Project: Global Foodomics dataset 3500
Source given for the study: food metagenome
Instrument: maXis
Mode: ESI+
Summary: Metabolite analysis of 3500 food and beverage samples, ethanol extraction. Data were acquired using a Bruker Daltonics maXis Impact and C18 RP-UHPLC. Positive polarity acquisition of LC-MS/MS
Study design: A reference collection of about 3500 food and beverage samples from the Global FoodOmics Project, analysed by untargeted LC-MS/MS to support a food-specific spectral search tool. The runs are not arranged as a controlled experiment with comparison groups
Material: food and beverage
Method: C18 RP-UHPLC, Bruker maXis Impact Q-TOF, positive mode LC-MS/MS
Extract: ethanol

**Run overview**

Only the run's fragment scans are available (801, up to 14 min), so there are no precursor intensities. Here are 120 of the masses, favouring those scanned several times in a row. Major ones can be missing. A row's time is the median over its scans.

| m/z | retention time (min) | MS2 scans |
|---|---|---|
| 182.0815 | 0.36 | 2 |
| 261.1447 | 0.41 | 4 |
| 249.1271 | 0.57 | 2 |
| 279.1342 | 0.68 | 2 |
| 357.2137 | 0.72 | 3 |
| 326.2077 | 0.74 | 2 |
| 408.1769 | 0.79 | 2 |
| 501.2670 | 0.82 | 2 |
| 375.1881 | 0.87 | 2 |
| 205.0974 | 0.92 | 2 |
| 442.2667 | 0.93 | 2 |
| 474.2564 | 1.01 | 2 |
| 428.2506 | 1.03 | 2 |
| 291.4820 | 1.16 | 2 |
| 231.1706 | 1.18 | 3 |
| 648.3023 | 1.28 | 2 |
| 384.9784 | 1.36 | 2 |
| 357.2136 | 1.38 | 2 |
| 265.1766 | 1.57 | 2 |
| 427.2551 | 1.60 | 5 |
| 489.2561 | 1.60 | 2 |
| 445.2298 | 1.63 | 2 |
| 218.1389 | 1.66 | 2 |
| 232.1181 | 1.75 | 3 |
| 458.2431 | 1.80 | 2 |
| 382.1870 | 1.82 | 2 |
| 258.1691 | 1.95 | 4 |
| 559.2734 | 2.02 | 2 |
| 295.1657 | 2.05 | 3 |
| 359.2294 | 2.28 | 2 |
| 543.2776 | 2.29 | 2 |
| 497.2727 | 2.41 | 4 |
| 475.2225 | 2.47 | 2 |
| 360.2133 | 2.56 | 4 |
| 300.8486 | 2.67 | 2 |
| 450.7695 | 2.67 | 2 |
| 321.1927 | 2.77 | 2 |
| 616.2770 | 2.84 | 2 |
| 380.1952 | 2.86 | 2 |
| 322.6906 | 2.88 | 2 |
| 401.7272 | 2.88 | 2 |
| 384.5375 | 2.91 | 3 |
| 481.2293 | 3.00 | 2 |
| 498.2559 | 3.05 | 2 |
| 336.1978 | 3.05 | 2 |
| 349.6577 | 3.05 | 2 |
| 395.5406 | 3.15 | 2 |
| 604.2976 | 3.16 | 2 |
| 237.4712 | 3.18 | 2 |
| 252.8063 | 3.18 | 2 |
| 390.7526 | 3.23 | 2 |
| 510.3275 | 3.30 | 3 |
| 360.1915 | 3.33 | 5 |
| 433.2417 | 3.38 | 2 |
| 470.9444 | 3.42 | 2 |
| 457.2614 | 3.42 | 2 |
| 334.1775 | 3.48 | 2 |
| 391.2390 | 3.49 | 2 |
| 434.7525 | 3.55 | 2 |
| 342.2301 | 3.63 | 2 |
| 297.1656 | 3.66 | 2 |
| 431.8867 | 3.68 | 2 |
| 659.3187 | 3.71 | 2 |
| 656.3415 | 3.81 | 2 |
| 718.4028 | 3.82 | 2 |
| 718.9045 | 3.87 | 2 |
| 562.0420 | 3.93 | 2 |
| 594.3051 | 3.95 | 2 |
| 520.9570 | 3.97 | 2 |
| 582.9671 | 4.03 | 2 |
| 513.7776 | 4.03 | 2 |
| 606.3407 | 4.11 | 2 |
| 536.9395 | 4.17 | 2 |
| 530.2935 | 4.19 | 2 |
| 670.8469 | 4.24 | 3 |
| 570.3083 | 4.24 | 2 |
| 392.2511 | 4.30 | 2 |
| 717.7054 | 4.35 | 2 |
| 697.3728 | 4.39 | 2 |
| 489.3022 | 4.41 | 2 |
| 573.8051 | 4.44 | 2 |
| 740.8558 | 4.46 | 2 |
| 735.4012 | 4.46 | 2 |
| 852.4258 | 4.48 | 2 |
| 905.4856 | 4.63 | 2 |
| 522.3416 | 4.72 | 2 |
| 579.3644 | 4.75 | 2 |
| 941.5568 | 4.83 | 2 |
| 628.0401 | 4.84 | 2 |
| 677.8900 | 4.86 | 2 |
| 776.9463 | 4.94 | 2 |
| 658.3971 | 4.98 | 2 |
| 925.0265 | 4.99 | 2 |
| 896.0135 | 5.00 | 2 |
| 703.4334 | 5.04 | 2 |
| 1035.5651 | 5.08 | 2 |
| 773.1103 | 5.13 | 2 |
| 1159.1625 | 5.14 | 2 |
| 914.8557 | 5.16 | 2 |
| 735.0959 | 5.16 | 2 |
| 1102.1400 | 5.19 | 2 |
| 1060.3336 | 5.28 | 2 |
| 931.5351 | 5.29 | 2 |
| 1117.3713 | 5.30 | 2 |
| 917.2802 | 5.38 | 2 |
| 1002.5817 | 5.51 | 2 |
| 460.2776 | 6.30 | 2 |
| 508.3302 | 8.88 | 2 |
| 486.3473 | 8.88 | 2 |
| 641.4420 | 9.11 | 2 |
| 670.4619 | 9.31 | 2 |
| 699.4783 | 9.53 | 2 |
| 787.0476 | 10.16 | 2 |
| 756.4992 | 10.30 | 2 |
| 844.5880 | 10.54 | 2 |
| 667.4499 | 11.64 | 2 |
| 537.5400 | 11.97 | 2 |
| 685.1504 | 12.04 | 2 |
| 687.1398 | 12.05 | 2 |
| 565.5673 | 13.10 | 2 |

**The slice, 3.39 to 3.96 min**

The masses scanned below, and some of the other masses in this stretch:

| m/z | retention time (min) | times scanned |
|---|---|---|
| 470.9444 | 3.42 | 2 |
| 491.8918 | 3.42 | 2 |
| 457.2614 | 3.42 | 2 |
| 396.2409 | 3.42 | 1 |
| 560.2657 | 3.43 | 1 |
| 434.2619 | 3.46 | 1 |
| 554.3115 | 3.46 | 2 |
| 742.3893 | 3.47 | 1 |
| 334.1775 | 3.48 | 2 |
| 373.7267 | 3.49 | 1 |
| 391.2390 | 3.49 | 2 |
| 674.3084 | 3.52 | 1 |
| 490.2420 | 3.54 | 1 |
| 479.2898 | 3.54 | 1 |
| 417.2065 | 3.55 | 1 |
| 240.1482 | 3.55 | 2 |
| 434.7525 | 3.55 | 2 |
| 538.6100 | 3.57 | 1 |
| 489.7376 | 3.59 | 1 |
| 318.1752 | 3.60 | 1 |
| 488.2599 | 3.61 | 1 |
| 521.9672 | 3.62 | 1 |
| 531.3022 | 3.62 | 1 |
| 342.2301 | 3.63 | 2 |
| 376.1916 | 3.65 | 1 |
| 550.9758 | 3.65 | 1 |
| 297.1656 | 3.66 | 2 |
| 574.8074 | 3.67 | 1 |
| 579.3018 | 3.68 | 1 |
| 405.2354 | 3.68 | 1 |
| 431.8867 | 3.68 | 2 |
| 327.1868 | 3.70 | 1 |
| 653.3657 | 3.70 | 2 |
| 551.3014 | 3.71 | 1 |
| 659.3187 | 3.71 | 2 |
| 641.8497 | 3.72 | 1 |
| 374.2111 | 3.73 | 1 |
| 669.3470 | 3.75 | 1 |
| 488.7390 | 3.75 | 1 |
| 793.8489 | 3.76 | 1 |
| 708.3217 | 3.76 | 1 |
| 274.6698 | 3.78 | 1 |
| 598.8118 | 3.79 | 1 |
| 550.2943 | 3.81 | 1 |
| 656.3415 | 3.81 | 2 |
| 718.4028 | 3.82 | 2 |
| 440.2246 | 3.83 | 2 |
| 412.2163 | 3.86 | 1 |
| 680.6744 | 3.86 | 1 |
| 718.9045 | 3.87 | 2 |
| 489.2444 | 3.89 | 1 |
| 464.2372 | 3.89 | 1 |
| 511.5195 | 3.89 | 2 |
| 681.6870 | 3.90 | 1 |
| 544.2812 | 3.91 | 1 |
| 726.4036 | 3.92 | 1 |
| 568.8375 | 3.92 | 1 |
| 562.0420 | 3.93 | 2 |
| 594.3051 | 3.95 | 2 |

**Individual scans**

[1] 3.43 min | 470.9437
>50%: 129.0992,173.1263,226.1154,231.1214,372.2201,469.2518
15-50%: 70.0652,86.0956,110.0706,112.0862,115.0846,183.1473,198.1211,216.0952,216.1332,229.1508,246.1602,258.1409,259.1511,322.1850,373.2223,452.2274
Low-mass fragments fit 112.0862 C5H10N3+, 110.0706 C5H8N3+, 86.0956 C5H12N+, 70.0652 C4H8N+. Often a marker: 110.0706 (histidine immonium), 86.0956 (leucine or isoleucine immonium), 70.0652 (proline immonium); isomers are possible.

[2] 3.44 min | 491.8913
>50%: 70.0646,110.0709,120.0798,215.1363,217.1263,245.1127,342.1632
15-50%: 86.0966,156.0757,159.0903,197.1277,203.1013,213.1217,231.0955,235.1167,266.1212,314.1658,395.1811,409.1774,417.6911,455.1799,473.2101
Low-mass fragments fit 110.0709 C5H8N3+, 86.0966 C5H12N+, 70.0646 C4H8N+. Often a marker: 110.0709 (histidine immonium), 86.0966 (leucine or isoleucine immonium), 70.0646 (proline immonium); isomers are possible.

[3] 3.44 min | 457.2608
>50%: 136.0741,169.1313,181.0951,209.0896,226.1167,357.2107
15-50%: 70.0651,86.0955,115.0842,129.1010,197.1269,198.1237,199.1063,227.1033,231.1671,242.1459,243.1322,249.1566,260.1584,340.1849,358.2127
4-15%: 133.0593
Low-mass fragments fit 86.0955 C5H12N+, 70.0651 C4H8N+. Often a marker: 86.0955 (leucine or isoleucine immonium), 70.0651 (proline immonium); isomers are possible.

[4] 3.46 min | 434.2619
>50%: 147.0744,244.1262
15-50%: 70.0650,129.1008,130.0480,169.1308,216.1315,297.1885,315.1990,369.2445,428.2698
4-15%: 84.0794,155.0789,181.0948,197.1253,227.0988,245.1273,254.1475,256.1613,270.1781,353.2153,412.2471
Low-mass fragments fit 70.0650 C4H8N+. Often a marker: 70.0650 (proline immonium); isomers are possible.

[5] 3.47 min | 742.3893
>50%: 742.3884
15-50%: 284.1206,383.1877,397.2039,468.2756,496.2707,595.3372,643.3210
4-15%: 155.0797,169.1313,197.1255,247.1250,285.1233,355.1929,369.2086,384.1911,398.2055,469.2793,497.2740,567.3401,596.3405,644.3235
Level 4: C41H49F2N7O4 | [M+H]+.
Assigned peaks: 742.3884: precursor | 197.1255: C5H17N4O4+ | 155.0797: C5H9N5O+•

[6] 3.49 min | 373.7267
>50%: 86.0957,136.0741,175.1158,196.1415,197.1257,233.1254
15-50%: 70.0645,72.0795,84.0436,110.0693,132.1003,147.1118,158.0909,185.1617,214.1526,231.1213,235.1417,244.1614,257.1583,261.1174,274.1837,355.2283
Low-mass fragments fit 147.1118 C6H15N2O2+, 86.0957 C5H12N+, 84.0436 C4H6NO+, 70.0645 C4H8N+. Often a marker: 86.0957 (leucine or isoleucine immonium), 84.0436 (glutamate or glutamine fragment), 70.0645 (proline immonium); isomers are possible.

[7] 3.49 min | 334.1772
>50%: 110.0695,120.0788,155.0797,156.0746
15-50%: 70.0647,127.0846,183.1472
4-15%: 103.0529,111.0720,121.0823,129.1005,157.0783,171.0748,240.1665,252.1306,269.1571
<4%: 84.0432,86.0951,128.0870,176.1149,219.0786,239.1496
Best ion formula, uncertain: C16H29ClNO4+. This scan alone may not settle the call. Much of the strong signal is not assigned to this ion.

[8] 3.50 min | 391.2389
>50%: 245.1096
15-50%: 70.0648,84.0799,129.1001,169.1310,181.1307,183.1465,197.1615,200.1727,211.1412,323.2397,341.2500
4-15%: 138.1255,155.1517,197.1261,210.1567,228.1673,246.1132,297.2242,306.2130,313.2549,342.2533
Low-mass fragments fit 84.0799 C5H10N+, 70.0648 C4H8N+. Often a marker: 84.0799 (lysine or pipecolate immonium), 70.0648 (proline immonium); isomers are possible.

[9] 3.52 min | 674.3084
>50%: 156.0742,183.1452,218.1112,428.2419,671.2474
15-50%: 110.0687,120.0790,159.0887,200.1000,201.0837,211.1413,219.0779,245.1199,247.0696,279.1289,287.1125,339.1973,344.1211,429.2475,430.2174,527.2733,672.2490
Unassigned.

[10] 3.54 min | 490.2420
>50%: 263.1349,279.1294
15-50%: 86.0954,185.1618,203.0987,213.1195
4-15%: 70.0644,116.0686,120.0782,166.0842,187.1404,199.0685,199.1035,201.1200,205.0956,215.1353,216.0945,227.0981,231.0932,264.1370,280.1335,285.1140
Best ion formula, uncertain: C28H30F2N5O+.
Assigned peaks: 263.1349: C15H17F2N2+ | 231.0932: C13H12FN2O+ | 216.0945: C9H12F2N3O+ | 215.1353: C11H17F2N2+ | 213.1195: C11H15F2N2+ | 201.1200: C10H15F2N2+ | 199.1035: C10H13F2N2+ | 199.0685: C9H9F2N2O+ | 70.0644: C4H8N+

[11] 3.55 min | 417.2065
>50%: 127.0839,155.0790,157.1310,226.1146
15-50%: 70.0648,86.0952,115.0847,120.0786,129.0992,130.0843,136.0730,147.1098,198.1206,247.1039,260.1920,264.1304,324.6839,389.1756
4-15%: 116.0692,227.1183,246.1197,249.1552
Precursor loses C2H4 to 389.1756. Low-mass fragments fit 70.0648 C4H8N+. Often a marker: 70.0648 (proline immonium); isomers are possible.

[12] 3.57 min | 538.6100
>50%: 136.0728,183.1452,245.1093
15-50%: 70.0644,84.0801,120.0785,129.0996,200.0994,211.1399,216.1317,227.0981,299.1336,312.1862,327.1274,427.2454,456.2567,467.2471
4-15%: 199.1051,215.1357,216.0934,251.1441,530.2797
Low-mass fragments fit 84.0801 C5H10N+, 70.0644 C4H8N+. Often a marker: 84.0801 (lysine or pipecolate immonium), 70.0644 (proline immonium); isomers are possible.

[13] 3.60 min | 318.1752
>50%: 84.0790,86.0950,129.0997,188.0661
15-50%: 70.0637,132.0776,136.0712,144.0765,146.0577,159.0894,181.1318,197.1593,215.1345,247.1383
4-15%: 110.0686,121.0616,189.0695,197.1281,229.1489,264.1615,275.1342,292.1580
Low-mass fragments fit 144.0765 C5H10N3O2+.

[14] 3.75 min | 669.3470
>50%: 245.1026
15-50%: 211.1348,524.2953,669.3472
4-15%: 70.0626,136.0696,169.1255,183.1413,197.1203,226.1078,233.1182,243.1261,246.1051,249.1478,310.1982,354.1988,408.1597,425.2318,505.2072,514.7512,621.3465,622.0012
Best formula C37H42F2N8O2 as [M+H]+; not identified further.
Assigned peaks: 669.3472: precursor | 249.1478: C8H18FN6O2+ | 245.1026: C12H13N4O2+ | 243.1261: C10H16FN4O2+ | 226.1078: C12H12N5+ | 211.1348: C10H16FN4+ | 183.1413: C6H17F2N4+ | 169.1255: C5H15F2N4+

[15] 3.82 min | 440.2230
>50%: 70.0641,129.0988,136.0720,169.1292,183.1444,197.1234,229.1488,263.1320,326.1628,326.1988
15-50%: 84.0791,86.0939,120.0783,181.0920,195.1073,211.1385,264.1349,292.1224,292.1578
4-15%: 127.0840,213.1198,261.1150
Low-mass fragments fit 70.0641 C4H8N+. Often a marker: 70.0641 (proline immonium); isomers are possible.

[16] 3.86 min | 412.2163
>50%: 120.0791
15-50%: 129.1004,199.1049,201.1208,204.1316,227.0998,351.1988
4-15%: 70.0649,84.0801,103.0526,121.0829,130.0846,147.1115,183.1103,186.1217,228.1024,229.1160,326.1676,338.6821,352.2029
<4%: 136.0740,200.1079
Best ion formula, uncertain: C17H34NO10+. This scan alone may not settle the call.

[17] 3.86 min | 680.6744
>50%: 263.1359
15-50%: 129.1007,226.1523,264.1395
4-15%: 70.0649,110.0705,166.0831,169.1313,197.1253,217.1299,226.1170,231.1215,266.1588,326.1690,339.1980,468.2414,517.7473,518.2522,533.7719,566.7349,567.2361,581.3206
Low-mass fragments fit 110.0705 C5H8N3+, 70.0649 C4H8N+.

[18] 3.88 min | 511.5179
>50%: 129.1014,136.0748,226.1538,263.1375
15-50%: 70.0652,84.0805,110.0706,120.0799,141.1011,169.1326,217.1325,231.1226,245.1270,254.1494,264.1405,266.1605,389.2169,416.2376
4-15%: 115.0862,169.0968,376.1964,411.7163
Low-mass fragments fit 115.0862 C5H11N2O+, 110.0706 C5H8N3+, 84.0805 C5H10N+, 70.0652 C4H8N+. Often a marker: 110.0706 (histidine immonium), 84.0805 (lysine or pipecolate immonium), 70.0652 (proline immonium); isomers are possible.

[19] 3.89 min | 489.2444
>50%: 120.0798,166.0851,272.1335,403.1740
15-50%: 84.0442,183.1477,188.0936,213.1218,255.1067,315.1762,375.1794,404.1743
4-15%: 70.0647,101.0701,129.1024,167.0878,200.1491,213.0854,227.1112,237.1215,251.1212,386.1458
Low-mass fragments fit 101.0701 C4H9N2O+, 84.0442 C4H6NO+, 70.0647 C4H8N+. Often a marker: 84.0442 (glutamate or glutamine fragment); isomers are possible.

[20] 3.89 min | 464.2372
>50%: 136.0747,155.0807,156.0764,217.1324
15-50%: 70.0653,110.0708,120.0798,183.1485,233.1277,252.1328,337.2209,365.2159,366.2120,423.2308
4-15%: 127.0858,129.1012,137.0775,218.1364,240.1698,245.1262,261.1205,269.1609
Low-mass fragments fit 156.0764 C6H10N3O2+, 110.0708 C5H8N3+, 70.0653 C4H8N+. Often a marker: 110.0708 (histidine immonium), 70.0653 (proline immonium); isomers are possible.

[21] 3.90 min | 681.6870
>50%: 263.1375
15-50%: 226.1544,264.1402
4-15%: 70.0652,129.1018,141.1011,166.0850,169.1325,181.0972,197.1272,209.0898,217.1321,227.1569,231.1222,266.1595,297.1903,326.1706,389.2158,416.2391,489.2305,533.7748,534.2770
Low-mass fragments fit 70.0652 C4H8N+. Ranked ion formulas (unconfirmed): C43H89N2O3+, score 0.17.

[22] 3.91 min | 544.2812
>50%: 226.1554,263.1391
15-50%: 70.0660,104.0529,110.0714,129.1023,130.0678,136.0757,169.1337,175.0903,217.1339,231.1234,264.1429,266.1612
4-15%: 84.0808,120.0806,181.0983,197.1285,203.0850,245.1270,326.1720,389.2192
Low-mass fragments fit 84.0808 C5H10N+, 70.0660 C4H8N+. Often a marker: 70.0660 (proline immonium); isomers are possible.

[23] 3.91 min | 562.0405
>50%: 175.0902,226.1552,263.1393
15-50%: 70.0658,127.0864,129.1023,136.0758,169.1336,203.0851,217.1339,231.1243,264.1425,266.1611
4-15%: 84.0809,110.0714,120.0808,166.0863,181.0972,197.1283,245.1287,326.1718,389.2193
Low-mass fragments fit 84.0809 C5H10N+, 70.0658 C4H8N+. Often a marker: 70.0658 (proline immonium); isomers are possible.

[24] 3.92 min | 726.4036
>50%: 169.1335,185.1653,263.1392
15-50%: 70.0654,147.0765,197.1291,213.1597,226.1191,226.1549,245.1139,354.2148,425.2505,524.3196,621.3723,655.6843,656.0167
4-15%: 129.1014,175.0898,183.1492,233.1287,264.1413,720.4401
Low-mass fragments fit 147.0765 C5H11N2O3+, 70.0654 C4H8N+. Often a marker: 70.0654 (proline immonium); isomers are possible.

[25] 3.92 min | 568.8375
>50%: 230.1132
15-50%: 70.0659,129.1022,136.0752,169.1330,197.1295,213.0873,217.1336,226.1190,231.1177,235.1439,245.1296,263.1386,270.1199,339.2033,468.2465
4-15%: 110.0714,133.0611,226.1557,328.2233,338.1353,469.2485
Low-mass fragments fit 70.0659 C4H8N+. Often a marker: 70.0659 (proline immonium); isomers are possible.

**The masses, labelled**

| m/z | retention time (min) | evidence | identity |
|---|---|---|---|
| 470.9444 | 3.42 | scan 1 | unknown |
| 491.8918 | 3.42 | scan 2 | unknown |
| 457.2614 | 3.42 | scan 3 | unknown |
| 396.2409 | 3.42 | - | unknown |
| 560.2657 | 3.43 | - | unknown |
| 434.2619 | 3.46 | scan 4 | unknown |
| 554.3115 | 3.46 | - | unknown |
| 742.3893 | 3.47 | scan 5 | probably C41H49F2N7O4 [M+H]+ |
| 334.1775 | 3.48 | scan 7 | tentatively C16H29ClNO4+ (the spectrum may be mixed) |
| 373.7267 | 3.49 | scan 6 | unknown |
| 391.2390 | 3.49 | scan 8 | unknown |
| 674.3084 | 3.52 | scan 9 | unknown |
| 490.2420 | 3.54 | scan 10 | tentatively C28H30F2N5O+ |
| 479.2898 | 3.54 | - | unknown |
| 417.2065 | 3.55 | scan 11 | unknown |
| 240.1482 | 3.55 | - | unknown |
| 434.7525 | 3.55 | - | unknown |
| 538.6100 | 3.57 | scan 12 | unknown |
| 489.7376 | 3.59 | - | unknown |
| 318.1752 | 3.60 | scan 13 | unknown |
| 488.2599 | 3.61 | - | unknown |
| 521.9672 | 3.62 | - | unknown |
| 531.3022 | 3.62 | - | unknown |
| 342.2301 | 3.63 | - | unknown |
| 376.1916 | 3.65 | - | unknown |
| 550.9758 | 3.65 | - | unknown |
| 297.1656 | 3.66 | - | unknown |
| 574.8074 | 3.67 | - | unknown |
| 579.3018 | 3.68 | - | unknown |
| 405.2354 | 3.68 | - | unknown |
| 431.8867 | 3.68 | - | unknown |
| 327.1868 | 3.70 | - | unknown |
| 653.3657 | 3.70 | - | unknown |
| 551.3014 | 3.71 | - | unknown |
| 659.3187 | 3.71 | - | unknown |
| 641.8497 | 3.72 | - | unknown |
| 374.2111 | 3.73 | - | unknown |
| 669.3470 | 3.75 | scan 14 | probably C37H42F2N8O2 [M+H]+ |
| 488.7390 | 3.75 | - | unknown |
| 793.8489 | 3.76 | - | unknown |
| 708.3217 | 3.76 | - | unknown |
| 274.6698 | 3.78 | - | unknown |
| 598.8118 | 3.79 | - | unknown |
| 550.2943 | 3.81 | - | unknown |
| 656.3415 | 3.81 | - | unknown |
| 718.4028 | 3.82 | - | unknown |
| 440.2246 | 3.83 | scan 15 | unknown |
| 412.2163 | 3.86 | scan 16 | tentatively C17H34NO10+ |
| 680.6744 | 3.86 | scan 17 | unknown |
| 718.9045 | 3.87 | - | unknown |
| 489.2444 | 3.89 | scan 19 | unknown |
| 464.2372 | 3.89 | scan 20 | unknown |
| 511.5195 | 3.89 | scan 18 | unknown |
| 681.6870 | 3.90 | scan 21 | unknown |
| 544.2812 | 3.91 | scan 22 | unknown |
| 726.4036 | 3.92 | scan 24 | unknown |
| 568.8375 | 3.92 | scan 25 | unknown |
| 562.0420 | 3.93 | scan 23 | unknown |
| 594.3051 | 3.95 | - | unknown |